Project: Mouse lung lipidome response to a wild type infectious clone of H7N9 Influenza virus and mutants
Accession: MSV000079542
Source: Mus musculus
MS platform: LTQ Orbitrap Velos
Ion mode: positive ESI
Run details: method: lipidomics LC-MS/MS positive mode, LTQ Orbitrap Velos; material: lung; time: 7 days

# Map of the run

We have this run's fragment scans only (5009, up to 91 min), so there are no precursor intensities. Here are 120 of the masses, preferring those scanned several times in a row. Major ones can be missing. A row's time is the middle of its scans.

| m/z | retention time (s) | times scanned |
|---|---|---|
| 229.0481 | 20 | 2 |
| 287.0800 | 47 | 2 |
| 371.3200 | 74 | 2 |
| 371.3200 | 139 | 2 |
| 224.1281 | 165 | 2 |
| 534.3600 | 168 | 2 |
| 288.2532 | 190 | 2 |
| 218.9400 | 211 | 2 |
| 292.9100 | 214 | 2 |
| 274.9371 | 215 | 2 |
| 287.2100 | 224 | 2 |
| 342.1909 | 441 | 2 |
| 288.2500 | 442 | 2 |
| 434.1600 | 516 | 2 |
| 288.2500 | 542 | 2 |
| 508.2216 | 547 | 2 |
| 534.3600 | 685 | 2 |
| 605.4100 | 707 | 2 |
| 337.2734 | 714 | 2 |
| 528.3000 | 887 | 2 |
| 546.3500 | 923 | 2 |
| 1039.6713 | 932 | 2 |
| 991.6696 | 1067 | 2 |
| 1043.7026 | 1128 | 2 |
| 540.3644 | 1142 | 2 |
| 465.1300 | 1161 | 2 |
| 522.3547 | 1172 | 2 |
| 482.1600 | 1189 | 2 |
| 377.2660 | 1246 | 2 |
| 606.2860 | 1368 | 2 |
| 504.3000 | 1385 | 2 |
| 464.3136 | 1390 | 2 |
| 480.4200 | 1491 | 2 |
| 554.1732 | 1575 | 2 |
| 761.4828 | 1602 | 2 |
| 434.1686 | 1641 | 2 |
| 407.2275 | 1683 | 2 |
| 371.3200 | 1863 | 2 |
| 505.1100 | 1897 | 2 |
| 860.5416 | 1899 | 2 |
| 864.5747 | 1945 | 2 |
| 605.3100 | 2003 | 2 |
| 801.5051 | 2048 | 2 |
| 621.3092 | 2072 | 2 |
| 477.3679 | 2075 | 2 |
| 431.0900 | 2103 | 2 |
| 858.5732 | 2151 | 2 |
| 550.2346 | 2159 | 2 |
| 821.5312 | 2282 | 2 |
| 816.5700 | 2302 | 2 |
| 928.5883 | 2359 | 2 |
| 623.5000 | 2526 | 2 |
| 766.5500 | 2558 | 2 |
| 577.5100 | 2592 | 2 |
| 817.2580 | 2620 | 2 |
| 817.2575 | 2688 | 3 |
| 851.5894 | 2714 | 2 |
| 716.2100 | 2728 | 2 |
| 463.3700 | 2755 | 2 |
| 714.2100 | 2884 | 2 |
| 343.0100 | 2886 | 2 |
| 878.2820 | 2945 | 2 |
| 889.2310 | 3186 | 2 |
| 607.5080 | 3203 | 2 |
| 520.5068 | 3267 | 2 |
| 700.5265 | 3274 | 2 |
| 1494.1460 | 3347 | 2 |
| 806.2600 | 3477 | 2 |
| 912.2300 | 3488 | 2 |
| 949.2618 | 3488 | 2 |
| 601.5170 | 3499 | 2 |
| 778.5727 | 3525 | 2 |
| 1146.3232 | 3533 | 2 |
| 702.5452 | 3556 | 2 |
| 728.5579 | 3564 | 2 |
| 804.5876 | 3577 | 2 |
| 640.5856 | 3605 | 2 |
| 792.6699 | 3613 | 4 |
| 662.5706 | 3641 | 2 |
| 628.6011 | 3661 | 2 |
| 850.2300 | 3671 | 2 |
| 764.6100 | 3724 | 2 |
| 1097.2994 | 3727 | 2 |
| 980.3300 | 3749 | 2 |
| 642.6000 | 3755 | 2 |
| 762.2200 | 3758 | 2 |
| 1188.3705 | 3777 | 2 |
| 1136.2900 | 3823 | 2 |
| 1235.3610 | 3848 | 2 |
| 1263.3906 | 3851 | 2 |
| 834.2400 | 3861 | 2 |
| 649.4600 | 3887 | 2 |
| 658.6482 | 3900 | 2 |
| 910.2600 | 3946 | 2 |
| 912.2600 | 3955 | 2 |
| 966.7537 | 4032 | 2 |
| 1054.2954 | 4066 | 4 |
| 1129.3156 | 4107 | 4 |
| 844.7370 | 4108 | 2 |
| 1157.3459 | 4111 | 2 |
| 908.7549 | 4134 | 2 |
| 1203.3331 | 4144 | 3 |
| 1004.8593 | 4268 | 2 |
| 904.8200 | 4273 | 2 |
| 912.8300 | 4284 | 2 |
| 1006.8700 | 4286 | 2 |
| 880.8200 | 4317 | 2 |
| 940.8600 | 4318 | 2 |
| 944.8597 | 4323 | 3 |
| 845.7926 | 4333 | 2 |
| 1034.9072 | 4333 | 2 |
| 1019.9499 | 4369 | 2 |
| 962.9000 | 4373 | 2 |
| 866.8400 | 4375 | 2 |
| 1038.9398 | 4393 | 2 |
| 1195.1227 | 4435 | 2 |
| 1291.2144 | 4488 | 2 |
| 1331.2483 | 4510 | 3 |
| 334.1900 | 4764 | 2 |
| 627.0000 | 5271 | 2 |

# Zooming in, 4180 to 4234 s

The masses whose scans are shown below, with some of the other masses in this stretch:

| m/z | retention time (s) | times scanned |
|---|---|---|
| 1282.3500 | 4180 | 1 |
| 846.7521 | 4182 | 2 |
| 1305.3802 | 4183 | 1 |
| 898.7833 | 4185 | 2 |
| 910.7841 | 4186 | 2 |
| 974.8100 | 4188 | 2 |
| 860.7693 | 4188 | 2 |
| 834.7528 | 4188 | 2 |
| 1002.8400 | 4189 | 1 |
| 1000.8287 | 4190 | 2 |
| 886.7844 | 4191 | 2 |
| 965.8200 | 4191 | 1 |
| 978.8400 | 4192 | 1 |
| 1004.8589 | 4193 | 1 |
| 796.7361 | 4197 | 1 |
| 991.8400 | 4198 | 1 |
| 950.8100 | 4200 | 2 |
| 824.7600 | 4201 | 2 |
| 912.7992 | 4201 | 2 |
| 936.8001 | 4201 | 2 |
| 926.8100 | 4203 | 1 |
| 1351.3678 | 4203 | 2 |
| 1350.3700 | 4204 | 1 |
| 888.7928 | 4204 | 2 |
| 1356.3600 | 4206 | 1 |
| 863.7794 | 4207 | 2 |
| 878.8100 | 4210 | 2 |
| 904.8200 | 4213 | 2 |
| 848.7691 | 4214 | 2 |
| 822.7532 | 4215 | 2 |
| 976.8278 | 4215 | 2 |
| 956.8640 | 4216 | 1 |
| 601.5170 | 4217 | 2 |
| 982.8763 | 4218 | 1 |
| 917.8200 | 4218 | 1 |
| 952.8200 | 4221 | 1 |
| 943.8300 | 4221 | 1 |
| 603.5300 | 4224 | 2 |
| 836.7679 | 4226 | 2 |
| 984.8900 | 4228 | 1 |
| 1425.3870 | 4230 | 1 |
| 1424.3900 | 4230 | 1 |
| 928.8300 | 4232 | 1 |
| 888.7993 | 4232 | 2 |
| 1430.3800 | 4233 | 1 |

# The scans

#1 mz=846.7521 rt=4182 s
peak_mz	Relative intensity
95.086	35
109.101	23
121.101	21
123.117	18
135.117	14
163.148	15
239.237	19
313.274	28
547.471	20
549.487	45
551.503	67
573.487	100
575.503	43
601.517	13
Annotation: Lipid: TG 50:3 (C53H96O6, [M+NH4]+). Only the total of carbons and double bonds is known.
Fragment ions: 95.086 C7H11+ | 109.101 C8H13+ | 121.101 C9H13+ | 123.117 C9H15+ | 135.117 C10H15+ | 163.148 C12H19+ | 239.237 C16H31O+ | 313.274 C19H37O3+ | 547.471 C35H63O4+ | 549.487 C35H65O4+ | 551.503 C35H67O4+ | 573.487 C37H65O4+ | 575.503 C37H67O4+ | 601.517 C39H69O4+

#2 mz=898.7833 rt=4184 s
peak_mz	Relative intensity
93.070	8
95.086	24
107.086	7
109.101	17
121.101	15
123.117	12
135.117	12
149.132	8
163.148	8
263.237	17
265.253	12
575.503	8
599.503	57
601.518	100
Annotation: triacylglycerol; TG 54:5; C57H100O6; [M+NH4]+.
Fragment ions: 93.070 C7H9+ | 95.086 C7H11+ | 107.086 C8H11+ | 109.101 C8H13+ | 121.101 C9H13+ | 123.117 C9H15+ | 135.117 C10H15+ | 149.132 C11H17+ | 163.148 C12H19+ | 263.237 C18H31O+ | 265.253 C18H33O+ | 575.503 C37H67O4+ | 599.503 C39H67O4+ | 601.518 C39H69O4+

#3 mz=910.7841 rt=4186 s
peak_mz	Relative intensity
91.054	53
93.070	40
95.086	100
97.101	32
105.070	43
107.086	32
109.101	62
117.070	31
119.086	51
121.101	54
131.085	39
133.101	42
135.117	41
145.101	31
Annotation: C58H104NO6+; most likely C58H100O6 as [M+NH4]+. No structure assigned. Likely class: Glycerolipids.
Fragment ions: 91.054 C7H7+ | 93.070 C7H9+ | 95.086 C7H11+ | 97.101 C7H13+ | 105.070 C8H9+ | 107.086 C8H11+ | 109.101 C8H13+ | 117.070 C9H9+ | 119.086 C9H11+ | 121.101 C9H13+ | 131.085 C10H11+ | 133.101 C10H13+ | 135.117 C10H15+ | 145.101 C11H13+

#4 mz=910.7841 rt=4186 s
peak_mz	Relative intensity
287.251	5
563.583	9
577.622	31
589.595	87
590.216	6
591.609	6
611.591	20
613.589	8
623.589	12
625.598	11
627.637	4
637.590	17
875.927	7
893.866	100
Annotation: Tentative composition C58H104NO6+.

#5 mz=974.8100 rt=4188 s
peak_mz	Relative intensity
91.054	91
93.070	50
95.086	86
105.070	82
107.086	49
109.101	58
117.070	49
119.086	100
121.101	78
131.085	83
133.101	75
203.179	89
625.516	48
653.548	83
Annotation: Level 3: TG 60:9 | C63H104O6 | [M+NH4]+. Only the total of carbons and double bonds is known.
Fragment ions: 91.054 C7H7+ | 93.070 C7H9+ | 95.086 C7H11+ | 105.070 C8H9+ | 107.086 C8H11+ | 109.101 C8H13+ | 117.070 C9H9+ | 119.086 C9H11+ | 121.101 C9H13+ | 131.085 C10H11+ | 133.101 C10H13+ | 203.179 C15H23+ | 625.516 C41H69O4+ | 653.548 C43H73O4+

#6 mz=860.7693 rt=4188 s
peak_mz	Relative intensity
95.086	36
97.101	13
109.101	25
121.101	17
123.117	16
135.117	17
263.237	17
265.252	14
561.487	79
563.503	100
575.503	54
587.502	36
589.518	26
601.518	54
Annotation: triacylglycerol; TG 51:3; C54H98O6; [M+NH4]+.
Fragment ions: 95.086 C7H11+ | 97.101 C7H13+ | 109.101 C8H13+ | 121.101 C9H13+ | 123.117 C9H15+ | 135.117 C10H15+ | 263.237 C18H31O+ | 265.252 C18H33O+ | 561.487 C36H65O4+ | 563.503 C36H67O4+ | 575.503 C37H67O4+ | 587.502 C38H67O4+ | 589.518 C38H69O4+ | 601.518 C39H69O4+

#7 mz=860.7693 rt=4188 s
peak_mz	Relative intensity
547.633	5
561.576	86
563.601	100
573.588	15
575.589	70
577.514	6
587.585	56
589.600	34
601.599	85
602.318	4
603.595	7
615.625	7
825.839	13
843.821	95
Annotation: Tentative composition C54H102NO6+.

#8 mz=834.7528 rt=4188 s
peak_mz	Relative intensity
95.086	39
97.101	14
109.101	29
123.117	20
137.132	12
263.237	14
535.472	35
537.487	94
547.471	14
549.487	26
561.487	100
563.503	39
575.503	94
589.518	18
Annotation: Level 3: TG 49:2 | C52H96O6 | [M+NH4]+. Sum composition; the individual chains are not resolved.
Fragment ions: 95.086 C7H11+ | 97.101 C7H13+ | 109.101 C8H13+ | 123.117 C9H15+ | 137.132 C10H17+ | 263.237 C18H31O+ | 535.472 C34H63O4+ | 537.487 C34H65O4+ | 547.471 C35H63O4+ | 549.487 C35H65O4+ | 561.487 C36H65O4+ | 563.503 C36H67O4+ | 575.503 C37H67O4+ | 589.518 C38H69O4+

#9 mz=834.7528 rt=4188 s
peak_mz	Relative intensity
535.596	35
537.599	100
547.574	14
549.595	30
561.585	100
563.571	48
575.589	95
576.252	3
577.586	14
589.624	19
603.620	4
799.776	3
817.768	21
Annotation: Tentative composition C52H100NO6+.

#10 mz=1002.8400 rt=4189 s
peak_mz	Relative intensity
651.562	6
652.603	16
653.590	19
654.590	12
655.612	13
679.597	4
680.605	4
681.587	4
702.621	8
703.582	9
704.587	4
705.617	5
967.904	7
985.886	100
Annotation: Tentative composition C65H110NO6+. What was isolated is the M+2 isotope of that ion.

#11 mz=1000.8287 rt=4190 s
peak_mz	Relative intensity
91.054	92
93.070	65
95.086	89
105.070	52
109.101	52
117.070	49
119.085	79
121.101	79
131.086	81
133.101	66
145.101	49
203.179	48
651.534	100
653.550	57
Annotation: Lipid: TG 62:10 (C65H106O6, [M+NH4]+). Only the total of carbons and double bonds is known.
Fragment ions: 91.054 C7H7+ | 93.070 C7H9+ | 95.086 C7H11+ | 105.070 C8H9+ | 109.101 C8H13+ | 117.070 C9H9+ | 119.085 C9H11+ | 121.101 C9H13+ | 131.086 C10H11+ | 133.101 C10H13+ | 145.101 C11H13+ | 203.179 C15H23+ | 651.534 C43H71O4+ | 653.550 C43H73O4+

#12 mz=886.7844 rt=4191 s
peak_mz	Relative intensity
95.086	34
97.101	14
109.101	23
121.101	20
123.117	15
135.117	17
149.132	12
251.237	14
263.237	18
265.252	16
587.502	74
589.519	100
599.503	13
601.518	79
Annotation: triacylglycerol; TG 53:4; C56H100O6; [M+NH4]+.
Fragment ions: 95.086 C7H11+ | 97.101 C7H13+ | 109.101 C8H13+ | 121.101 C9H13+ | 123.117 C9H15+ | 135.117 C10H15+ | 149.132 C11H17+ | 251.237 C17H31O+ | 263.237 C18H31O+ | 265.252 C18H33O+ | 587.502 C38H67O4+ | 589.519 C38H69O4+ | 599.503 C39H67O4+ | 601.518 C39H69O4+

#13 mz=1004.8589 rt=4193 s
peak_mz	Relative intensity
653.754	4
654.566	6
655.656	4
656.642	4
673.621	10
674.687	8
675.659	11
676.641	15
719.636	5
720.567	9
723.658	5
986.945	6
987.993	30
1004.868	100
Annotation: Tentative composition C65H114NO6+.

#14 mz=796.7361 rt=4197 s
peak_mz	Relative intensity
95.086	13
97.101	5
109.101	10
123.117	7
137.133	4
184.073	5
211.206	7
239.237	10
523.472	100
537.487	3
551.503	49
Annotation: [M+NH4]+ of TG 46:0, C49H94O6 (rule-based lipid annotation).
Fragment ions: 95.086 C7H11+ | 97.101 C7H13+ | 109.101 C8H13+ | 123.117 C9H15+ | 211.206 C14H27O+ | 239.237 C16H31O+ | 523.472 C33H63O4+ | 551.503 C35H67O4+

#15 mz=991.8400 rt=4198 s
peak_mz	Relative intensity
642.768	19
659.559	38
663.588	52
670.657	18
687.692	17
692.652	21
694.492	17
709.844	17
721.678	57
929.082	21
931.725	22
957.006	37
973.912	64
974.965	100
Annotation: Tentative composition C63H111N2O6+. Another ion of the same compound would help confirm this.

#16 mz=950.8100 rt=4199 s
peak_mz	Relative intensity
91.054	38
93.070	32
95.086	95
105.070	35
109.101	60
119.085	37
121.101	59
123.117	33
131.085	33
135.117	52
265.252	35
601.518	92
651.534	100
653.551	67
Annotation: Composition C61H108NO6+; not identified further. Likely class: Glycerolipids.
Fragment ions: 91.054 C7H7+ | 93.070 C7H9+ | 95.086 C7H11+ | 105.070 C8H9+ | 109.101 C8H13+ | 119.085 C9H11+ | 121.101 C9H13+ | 123.117 C9H15+ | 131.085 C10H11+ | 135.117 C10H15+ | 265.252 C18H33O+ | 601.518 C39H69O4+ | 651.534 C43H71O4+ | 653.551 C43H73O4+

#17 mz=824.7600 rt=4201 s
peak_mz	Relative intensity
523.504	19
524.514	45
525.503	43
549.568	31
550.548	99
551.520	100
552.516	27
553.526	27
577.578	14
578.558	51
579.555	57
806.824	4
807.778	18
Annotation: Tentative composition C51H100NO6+. What was isolated is the M+2 isotope of that ion.

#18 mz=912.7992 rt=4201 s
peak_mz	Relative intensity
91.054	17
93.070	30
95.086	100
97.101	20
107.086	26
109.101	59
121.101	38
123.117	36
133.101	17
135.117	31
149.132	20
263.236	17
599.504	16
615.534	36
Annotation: Level 3: TG 55:5 | C58H102O6 | [M+NH4]+.
Fragment ions: 91.054 C7H7+ | 93.070 C7H9+ | 95.086 C7H11+ | 97.101 C7H13+ | 107.086 C8H11+ | 109.101 C8H13+ | 121.101 C9H13+ | 123.117 C9H15+ | 133.101 C10H13+ | 135.117 C10H15+ | 149.132 C11H17+ | 263.236 C18H31O+ | 599.504 C39H67O4+ | 615.534 C40H71O4+

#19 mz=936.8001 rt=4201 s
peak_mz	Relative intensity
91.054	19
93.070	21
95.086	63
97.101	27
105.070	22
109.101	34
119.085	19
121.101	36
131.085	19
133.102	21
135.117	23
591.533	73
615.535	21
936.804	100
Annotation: C60H106NO6+; most likely C60H102O6 as [M+NH4]+. No structure assigned. Likely class: Glycerolipids.
Fragment ions: 91.054 C7H7+ | 93.070 C7H9+ | 95.086 C7H11+ | 97.101 C7H13+ | 105.070 C8H9+ | 109.101 C8H13+ | 119.085 C9H11+ | 121.101 C9H13+ | 131.085 C10H11+ | 133.102 C10H13+ | 135.117 C10H15+ | 591.533 C38H71O4+ | 615.535 C40H71O4+ | 936.804 C60H106NO6+ precursor

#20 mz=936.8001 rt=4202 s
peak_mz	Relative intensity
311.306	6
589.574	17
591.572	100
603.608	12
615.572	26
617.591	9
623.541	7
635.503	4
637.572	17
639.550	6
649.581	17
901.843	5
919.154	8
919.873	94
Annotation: C60H106NO6+; most likely C60H102O6 as [M+NH4]+. No structure assigned.
Fragment ions: 591.572 C39H75O3+ | 603.608 C41H79O2+ | 615.572 C41H75O3+ | 623.541 C42H71O3+ | 635.503 C42H67O4+ | 649.581 C44H75NO2+•

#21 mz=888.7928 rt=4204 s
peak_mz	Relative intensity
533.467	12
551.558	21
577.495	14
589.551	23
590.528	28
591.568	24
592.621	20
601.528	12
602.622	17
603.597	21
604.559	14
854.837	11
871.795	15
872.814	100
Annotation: Tentative composition C56H104NO6+. What was isolated is the M+2 isotope of that ion.

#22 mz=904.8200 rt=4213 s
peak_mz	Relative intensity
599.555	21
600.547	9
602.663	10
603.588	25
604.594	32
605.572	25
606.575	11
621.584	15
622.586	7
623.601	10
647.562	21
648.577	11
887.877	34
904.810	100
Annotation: Tentative composition C57H108NO6+. What was isolated is the M+2 isotope of that ion.

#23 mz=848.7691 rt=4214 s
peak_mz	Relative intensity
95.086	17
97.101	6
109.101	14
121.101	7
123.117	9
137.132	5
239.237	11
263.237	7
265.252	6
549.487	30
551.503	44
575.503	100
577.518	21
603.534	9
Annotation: Lipid: TG 50:2 (C53H98O6, [M+NH4]+).
Fragment ions: 95.086 C7H11+ | 97.101 C7H13+ | 109.101 C8H13+ | 121.101 C9H13+ | 123.117 C9H15+ | 137.132 C10H17+ | 239.237 C16H31O+ | 263.237 C18H31O+ | 265.252 C18H33O+ | 549.487 C35H65O4+ | 551.503 C35H67O4+ | 575.503 C37H67O4+ | 577.518 C37H69O4+ | 603.534 C39H71O4+

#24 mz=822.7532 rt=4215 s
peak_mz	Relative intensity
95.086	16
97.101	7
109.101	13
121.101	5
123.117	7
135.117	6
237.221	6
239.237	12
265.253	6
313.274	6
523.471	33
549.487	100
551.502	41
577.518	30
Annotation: Level 3: TG 48:1 | C51H96O6 | [M+NH4]+.
Fragment ions: 95.086 C7H11+ | 97.101 C7H13+ | 109.101 C8H13+ | 121.101 C9H13+ | 123.117 C9H15+ | 135.117 C10H15+ | 237.221 C16H29O+ | 239.237 C16H31O+ | 265.253 C18H33O+ | 313.274 C19H37O3+ | 523.471 C33H63O4+ | 549.487 C35H65O4+ | 551.502 C35H67O4+ | 577.518 C37H69O4+

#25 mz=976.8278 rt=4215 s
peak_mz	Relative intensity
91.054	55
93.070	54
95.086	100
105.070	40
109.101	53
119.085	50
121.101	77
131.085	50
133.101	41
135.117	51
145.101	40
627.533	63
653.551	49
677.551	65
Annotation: Level 3: TG 60:8 | C63H106O6 | [M+NH4]+.
Fragment ions: 91.054 C7H7+ | 93.070 C7H9+ | 95.086 C7H11+ | 105.070 C8H9+ | 109.101 C8H13+ | 119.085 C9H11+ | 121.101 C9H13+ | 131.085 C10H11+ | 133.101 C10H13+ | 135.117 C10H15+ | 145.101 C11H13+ | 627.533 C41H71O4+ | 653.551 C43H73O4+ | 677.551 C45H73O4+

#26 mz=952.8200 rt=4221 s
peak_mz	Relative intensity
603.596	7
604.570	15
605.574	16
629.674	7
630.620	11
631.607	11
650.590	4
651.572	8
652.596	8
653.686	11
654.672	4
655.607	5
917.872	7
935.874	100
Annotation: Tentative composition C61H108NO6+. What was isolated is the M+2 isotope of that ion.

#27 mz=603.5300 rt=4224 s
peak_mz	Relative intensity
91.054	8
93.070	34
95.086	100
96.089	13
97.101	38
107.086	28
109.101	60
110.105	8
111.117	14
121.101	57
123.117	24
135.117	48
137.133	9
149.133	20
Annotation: Composition C39H71O4+; not identified further. Likely class: Glycerolipids.
Fragment ions: 91.054 C7H7+ | 93.070 C7H9+ | 95.086 C7H11+ | 97.101 C7H13+ | 107.086 C8H11+ | 109.101 C8H13+ | 111.117 C8H15+ | 121.101 C9H13+ | 123.117 C9H15+ | 135.117 C10H15+ | 137.133 C10H17+ | 149.133 C11H17+

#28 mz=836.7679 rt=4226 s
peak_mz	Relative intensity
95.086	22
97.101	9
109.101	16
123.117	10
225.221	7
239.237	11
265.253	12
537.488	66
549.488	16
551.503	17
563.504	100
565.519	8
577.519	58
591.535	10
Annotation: triacylglycerol; TG 49:1; C52H98O6; [M+NH4]+.
Fragment ions: 95.086 C7H11+ | 97.101 C7H13+ | 109.101 C8H13+ | 123.117 C9H15+ | 225.221 C15H29O+ | 239.237 C16H31O+ | 265.253 C18H33O+ | 537.488 C34H65O4+ | 549.488 C35H65O4+ | 551.503 C35H67O4+ | 563.504 C36H67O4+ | 565.519 C36H69O4+ | 577.519 C37H69O4+ | 591.535 C38H71O4+

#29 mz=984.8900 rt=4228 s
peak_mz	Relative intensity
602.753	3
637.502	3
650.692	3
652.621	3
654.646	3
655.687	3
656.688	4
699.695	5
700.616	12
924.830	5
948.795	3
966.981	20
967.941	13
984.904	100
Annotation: Tentative composition C63H118NO6+. This scan alone may not settle the call.

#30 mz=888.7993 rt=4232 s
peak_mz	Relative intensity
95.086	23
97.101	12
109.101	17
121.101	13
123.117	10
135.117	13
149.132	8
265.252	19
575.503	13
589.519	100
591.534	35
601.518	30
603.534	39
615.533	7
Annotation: [M+NH4]+ of TG 53:3, C56H102O6 (rule-based lipid annotation).
Fragment ions: 95.086 C7H11+ | 97.101 C7H13+ | 109.101 C8H13+ | 121.101 C9H13+ | 123.117 C9H15+ | 135.117 C10H15+ | 149.132 C11H17+ | 265.252 C18H33O+ | 575.503 C37H67O4+ | 589.519 C38H69O4+ | 591.534 C38H71O4+ | 601.518 C39H69O4+ | 603.534 C39H71O4+ | 615.533 C40H71O4+

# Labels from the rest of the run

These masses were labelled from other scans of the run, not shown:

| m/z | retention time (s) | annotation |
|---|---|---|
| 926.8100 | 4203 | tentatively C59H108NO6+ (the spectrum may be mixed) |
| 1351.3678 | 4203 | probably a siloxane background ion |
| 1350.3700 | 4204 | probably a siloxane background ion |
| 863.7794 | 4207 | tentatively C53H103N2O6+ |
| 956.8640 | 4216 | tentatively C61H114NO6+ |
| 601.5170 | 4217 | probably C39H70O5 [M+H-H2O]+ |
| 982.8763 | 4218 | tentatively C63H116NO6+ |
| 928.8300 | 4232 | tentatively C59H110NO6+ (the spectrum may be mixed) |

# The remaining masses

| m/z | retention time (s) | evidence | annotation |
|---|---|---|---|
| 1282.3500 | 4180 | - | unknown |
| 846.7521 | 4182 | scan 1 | TG 50:3, C53H96O6 [M+NH4]+ |
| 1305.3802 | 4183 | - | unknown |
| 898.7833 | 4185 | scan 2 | TG 54:5, C57H100O6 [M+NH4]+ |
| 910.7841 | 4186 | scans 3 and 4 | probably C58H100O6 [M+NH4]+ |
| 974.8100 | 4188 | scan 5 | TG 60:9, C63H104O6 [M+NH4]+ |
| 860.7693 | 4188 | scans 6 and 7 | TG 51:3, C54H98O6 [M+NH4]+ |
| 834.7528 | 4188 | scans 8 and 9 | TG 49:2, C52H96O6 [M+NH4]+ |
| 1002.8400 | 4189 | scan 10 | perhaps an isotope peak of C65H110NO6+ |
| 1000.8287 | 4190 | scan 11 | TG 62:10, C65H106O6 [M+NH4]+ |
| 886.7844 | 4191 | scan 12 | TG 53:4, C56H100O6 [M+NH4]+ |
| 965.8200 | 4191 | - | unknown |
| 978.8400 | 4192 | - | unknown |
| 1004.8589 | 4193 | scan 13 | tentatively C65H114NO6+ |
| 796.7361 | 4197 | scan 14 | TG 46:0, C49H94O6 [M+NH4]+ |
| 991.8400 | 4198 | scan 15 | tentatively C63H111N2O6+ |
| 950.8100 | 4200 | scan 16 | C61H108NO6+ |
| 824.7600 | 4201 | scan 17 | perhaps an isotope peak of C51H100NO6+ |
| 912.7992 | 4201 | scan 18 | TG 55:5, C58H102O6 [M+NH4]+ |
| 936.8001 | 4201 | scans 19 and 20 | probably C60H102O6 [M+NH4]+ |
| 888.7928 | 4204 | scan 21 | perhaps an isotope peak of C56H104NO6+ |
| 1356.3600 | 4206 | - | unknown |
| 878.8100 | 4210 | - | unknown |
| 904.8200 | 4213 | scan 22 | perhaps an isotope peak of C57H108NO6+ |
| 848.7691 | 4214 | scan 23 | TG 50:2, C53H98O6 [M+NH4]+ |
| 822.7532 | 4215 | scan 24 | TG 48:1, C51H96O6 [M+NH4]+ |
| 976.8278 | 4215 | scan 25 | TG 60:8, C63H106O6 [M+NH4]+ |
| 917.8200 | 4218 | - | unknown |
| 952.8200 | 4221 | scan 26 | perhaps an isotope peak of C61H108NO6+ |
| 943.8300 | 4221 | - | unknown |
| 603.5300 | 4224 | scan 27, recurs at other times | C39H71O4+ (perhaps background, or a peak's tail) |
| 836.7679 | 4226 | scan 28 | TG 49:1, C52H98O6 [M+NH4]+ |
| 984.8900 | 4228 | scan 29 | tentatively C63H118NO6+ |
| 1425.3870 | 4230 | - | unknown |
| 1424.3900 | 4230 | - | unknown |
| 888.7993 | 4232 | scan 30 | TG 53:3, C56H102O6 [M+NH4]+ |
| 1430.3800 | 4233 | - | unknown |